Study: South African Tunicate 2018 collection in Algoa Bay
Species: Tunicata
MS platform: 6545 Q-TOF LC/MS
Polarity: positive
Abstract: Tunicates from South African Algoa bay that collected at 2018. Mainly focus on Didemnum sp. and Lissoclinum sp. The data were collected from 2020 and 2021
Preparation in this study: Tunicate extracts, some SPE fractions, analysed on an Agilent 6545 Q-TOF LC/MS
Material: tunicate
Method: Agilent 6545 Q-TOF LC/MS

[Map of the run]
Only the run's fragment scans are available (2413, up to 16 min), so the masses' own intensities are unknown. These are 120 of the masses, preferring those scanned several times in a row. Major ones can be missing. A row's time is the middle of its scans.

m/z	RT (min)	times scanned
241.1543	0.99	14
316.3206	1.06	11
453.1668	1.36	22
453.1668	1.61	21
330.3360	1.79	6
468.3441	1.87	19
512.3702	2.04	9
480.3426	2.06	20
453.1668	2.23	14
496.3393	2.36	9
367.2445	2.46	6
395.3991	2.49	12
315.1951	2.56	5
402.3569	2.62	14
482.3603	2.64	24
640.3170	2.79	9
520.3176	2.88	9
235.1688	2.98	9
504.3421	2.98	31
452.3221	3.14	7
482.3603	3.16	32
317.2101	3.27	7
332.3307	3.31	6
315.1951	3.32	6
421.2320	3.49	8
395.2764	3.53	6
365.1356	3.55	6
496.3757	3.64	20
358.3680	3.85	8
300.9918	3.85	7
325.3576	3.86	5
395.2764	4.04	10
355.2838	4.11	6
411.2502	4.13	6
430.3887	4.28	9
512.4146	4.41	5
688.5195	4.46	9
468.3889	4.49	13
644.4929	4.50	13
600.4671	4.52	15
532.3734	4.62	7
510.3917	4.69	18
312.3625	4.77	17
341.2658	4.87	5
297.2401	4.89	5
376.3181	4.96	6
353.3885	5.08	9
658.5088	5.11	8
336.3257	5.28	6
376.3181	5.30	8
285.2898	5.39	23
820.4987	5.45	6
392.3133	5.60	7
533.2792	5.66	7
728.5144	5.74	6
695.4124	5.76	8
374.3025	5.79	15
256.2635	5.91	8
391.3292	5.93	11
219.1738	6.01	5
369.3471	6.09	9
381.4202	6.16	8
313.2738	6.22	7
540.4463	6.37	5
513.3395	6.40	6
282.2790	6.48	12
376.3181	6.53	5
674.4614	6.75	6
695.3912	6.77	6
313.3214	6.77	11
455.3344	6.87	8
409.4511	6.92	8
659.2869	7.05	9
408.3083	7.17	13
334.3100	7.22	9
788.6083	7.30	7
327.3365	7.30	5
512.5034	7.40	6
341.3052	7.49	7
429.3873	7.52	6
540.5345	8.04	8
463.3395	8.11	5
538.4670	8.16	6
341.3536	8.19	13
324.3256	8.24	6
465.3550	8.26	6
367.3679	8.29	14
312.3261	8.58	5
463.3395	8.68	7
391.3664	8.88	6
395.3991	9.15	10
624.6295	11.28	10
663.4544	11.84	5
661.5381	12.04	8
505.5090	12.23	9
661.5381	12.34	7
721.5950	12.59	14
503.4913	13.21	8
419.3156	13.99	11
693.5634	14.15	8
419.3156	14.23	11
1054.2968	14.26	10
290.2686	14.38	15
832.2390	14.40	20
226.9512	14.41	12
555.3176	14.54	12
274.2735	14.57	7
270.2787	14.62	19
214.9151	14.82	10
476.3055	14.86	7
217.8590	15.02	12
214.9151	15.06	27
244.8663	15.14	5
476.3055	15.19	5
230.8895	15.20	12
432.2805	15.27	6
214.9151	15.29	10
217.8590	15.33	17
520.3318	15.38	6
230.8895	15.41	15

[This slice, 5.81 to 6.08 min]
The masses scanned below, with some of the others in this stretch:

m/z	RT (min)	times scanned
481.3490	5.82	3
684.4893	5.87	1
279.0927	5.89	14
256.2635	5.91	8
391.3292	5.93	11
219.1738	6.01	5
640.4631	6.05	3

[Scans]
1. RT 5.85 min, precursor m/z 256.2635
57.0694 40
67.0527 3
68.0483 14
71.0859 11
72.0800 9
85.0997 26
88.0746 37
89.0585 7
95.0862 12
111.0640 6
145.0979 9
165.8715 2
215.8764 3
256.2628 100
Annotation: Likely formula C16H33NO ([M+H]+, ion C16H34NO+). Estimated probability 0.96.
Peak assignments: 57.0694 C4H9+; 71.0859 C5H11+; 72.0800 C4H10N+; 88.0746 C4H10NO+; 95.0862 C7H11+; 256.2628 C16H34NO+ (precursor)
Chance of each structure: 16% Lauryldiethanolamine, CCCCCCCCCCCCN(CCO)CCO as [M+H-H2O]+; 3% Palmitamide, CCCCCCCCCCCCCCCC(N)=O as [M+H]+; 81% other

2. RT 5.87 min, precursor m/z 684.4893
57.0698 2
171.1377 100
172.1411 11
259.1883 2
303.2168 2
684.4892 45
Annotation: Likely formula C34H66O12 ([M+NH4]+, ion C34H70NO12+). Estimated probability 0.82.
Peak assignments: 171.1377 C10H19O2+; 684.4892 C34H70NO12+ (precursor)
Chance of each structure for C34H66O12 [M+NH4]+: 46% CCCCCCCC(=O)OCCOCCOCCOCCOCCOCCOCCOCCOCCOC(=O)CCCCCCC; 9% CCCCC(CC)C(=O)OCCOCCOCCOCCOCCOCCOCCOCCOCCOC(=O)C(CC)CCCC; 4% CCCCCCCC(=O)OCCOCCOCCOCCOCCOCCOCCOCCOCCOC(=O)C(CC)CCCC; 41% other

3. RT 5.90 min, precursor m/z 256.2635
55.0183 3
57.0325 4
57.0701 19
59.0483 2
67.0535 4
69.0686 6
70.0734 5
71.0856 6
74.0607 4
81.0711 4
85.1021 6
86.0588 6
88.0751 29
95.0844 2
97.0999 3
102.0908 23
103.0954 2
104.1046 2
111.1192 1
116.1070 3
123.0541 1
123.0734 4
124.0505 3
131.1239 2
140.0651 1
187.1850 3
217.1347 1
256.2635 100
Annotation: Likely Palmitamide, CCCCCCCCCCCCCCCC(N)=O or a close isomer (C16H33NO, [M+H]+). Estimated probability 0.84. Class: Fatty Acyls.
Peak assignments: 55.0183 C3H3O+; 57.0325 C3H5O+; 57.0701 C4H9+; 59.0483 C3H7O+; 67.0535 C5H7+; 71.0856 C5H11+; 74.0607 C3H8NO+; 85.1021 C6H13+; 88.0751 C4H10NO+; 102.0908 C5H12NO+; 116.1070 C6H14NO+; 256.2635 C16H34NO+ (precursor)

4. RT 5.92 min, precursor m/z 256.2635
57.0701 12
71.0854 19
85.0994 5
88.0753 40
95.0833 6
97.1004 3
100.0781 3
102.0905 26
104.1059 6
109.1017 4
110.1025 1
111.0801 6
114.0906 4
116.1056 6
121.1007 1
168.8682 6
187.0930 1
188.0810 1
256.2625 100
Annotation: Likely Palmitamide, CCCCCCCCCCCCCCCC(N)=O or a close isomer (C16H33NO, [M+H]+). Estimated probability 0.83.
Peak assignments: 57.0701 C4H9+; 71.0854 C5H11+; 88.0753 C4H10NO+; 97.1004 C7H13+; 102.0905 C5H12NO+; 104.1059 C5H14NO+; 109.1017 C8H13+; 111.0801 C7H11O+; 114.0906 C6H12NO+; 256.2625 C16H34NO+ (precursor)

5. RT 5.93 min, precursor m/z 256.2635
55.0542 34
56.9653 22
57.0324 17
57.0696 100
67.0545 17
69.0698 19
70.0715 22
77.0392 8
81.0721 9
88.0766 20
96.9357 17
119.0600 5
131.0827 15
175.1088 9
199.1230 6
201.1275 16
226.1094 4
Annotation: Likely formula C16H33NO ([M+H]+, ion C16H34NO+). Estimated probability 0.90.
Peak assignments: 55.0542 C4H7+; 57.0696 C4H9+; 67.0545 C5H7+; 69.0698 C5H9+; 88.0766 C4H10NO+

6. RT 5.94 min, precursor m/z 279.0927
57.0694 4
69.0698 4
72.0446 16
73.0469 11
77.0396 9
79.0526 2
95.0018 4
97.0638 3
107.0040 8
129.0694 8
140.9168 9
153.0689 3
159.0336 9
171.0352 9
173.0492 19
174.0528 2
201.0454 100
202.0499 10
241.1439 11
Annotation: Likely Triphenylphosphine oxide, O=P(c1ccccc1)(c1ccccc1)c1ccccc1 (C18H15OP, [M+H]+). Estimated probability 0.84. Class: Benzene and substituted derivatives.
Peak assignments: 201.0454 C12H10OP+ (piece *P(=O)(c1ccccc1)c1ccccc1)
Chance of each structure for C18H15OP [M+H]+: 84% Triphenylphosphine oxide, O=P(c1ccccc1)(c1ccccc1)c1ccccc1; 16% other

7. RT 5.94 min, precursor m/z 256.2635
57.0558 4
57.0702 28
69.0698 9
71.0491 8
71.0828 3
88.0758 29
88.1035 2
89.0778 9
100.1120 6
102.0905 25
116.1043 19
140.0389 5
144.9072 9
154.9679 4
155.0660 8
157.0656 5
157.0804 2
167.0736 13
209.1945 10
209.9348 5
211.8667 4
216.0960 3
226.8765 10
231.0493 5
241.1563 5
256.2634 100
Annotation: Likely formula C16H33NO ([M+H]+, ion C16H34NO+).

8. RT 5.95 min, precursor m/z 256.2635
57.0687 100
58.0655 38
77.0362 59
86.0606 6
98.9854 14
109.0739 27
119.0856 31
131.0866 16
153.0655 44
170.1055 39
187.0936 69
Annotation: Best ion formula, uncertain: C16H34NO+. Much of the strong signal is not assigned to this ion.

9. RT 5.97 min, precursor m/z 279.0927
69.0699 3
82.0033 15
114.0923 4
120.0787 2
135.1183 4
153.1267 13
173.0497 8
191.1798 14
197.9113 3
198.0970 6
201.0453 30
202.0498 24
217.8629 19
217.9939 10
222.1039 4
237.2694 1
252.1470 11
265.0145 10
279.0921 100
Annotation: Likely Triphenylphosphine oxide, O=P(c1ccccc1)(c1ccccc1)c1ccccc1 (C18H15OP, [M+H]+).

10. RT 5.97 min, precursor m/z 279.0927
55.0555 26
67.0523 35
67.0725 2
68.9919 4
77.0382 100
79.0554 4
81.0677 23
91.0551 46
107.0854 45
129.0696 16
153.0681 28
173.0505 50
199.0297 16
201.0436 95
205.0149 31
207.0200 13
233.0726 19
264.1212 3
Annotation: Ion formula C18H16OP+; adduct and structure open.

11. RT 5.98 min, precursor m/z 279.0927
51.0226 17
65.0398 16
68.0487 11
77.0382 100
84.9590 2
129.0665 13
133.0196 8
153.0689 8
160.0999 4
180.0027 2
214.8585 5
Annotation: Ion formula C18H16OP+; adduct and structure open.

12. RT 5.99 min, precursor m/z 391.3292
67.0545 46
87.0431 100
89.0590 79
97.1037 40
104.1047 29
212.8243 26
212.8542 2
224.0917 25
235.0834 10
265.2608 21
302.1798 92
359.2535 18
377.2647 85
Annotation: Low-mass fragments fit 89.0590 C4H9O2+, 87.0431 C4H7O2+, 67.0545 C5H7+. Commonly read as 89.0590 (polyethylene glycol unit), though other structures fit.

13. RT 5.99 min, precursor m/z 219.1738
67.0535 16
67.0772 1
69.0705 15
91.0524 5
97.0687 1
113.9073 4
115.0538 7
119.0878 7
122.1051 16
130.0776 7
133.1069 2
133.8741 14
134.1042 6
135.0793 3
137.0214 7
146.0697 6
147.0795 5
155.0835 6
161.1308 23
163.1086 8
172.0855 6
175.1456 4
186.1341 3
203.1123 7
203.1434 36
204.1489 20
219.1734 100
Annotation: Best ion formula, uncertain: C15H23O+.

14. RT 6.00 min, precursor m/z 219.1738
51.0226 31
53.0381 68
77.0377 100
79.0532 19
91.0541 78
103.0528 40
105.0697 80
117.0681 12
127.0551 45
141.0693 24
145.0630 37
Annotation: Ion formula C15H23O+; adduct and structure open. Estimated probability 0.99.
Peak assignments: 51.0226 C4H3+; 53.0381 C4H5+; 77.0377 C6H5+; 79.0532 C6H7+; 91.0541 C7H7+; 105.0697 C8H9+

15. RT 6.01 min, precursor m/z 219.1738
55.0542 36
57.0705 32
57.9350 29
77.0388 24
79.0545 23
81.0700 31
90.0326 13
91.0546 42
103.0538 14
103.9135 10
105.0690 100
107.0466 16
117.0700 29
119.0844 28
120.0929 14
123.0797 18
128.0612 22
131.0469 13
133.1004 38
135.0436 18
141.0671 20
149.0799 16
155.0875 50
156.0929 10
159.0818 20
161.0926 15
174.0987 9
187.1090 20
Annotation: Ion formula C15H23O+; adduct and structure open. Estimated probability 1.00.
Peak assignments: 55.0542 C4H7+; 57.0705 C4H9+; 77.0388 C6H5+; 79.0545 C6H7+; 81.0700 C6H9+; 91.0546 C7H7+; 103.0538 C8H7+; 105.0690 C8H9+; 117.0700 C9H9+; 120.0929 C9H12+•; 123.0797 C8H11O+ loss of C7H12; 133.1004 C10H13+ loss of C5H10O

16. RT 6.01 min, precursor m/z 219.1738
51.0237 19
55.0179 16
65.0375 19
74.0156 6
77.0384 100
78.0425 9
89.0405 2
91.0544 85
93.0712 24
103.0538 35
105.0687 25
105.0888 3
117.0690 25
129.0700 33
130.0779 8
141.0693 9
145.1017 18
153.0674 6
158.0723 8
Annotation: Ion formula C15H23O+; adduct and structure open. Estimated probability 0.99.
Peak assignments: 51.0237 C4H3+; 55.0179 C3H3O+; 65.0375 C5H5+; 77.0384 C6H5+; 91.0544 C7H7+; 103.0538 C8H7+; 117.0690 C9H9+; 145.1017 C11H13+ loss of C4H10O

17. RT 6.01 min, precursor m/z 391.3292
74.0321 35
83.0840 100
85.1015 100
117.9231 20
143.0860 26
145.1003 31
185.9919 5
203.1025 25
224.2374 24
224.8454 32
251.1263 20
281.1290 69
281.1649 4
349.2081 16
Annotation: Low-mass fragments fit 145.1003 C11H13+, 143.0860 C11H11+, 85.1015 C6H13+.

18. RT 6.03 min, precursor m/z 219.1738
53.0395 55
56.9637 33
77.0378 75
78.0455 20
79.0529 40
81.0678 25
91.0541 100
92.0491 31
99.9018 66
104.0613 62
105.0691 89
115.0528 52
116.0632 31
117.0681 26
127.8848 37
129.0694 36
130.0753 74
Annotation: Likely formula C15H22O ([M+H]+, ion C15H23O+).

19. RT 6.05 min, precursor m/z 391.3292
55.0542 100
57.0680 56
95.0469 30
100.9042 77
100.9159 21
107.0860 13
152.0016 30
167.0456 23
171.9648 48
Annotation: Low-mass fragments fit 107.0860 C8H11+, 55.0542 C4H7+.

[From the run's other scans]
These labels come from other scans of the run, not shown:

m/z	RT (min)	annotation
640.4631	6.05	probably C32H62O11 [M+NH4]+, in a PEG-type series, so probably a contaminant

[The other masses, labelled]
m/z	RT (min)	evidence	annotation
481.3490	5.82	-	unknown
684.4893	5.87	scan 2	probably C34H66O12 [M+NH4]+, in a PEG-type series, so probably a contaminant
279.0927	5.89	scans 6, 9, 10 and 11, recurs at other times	likely Triphenylphosphine oxide, C18H15OP [M+H]+, usually a lab contaminant (perhaps background, or a peak's tail)
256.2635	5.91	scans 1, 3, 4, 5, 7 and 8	likely Palmitamide or an isomer, C16H33NO [M+H]+, usually a lab contaminant
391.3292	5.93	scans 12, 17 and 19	unknown
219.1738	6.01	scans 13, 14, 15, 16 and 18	probably C15H22O [M+H]+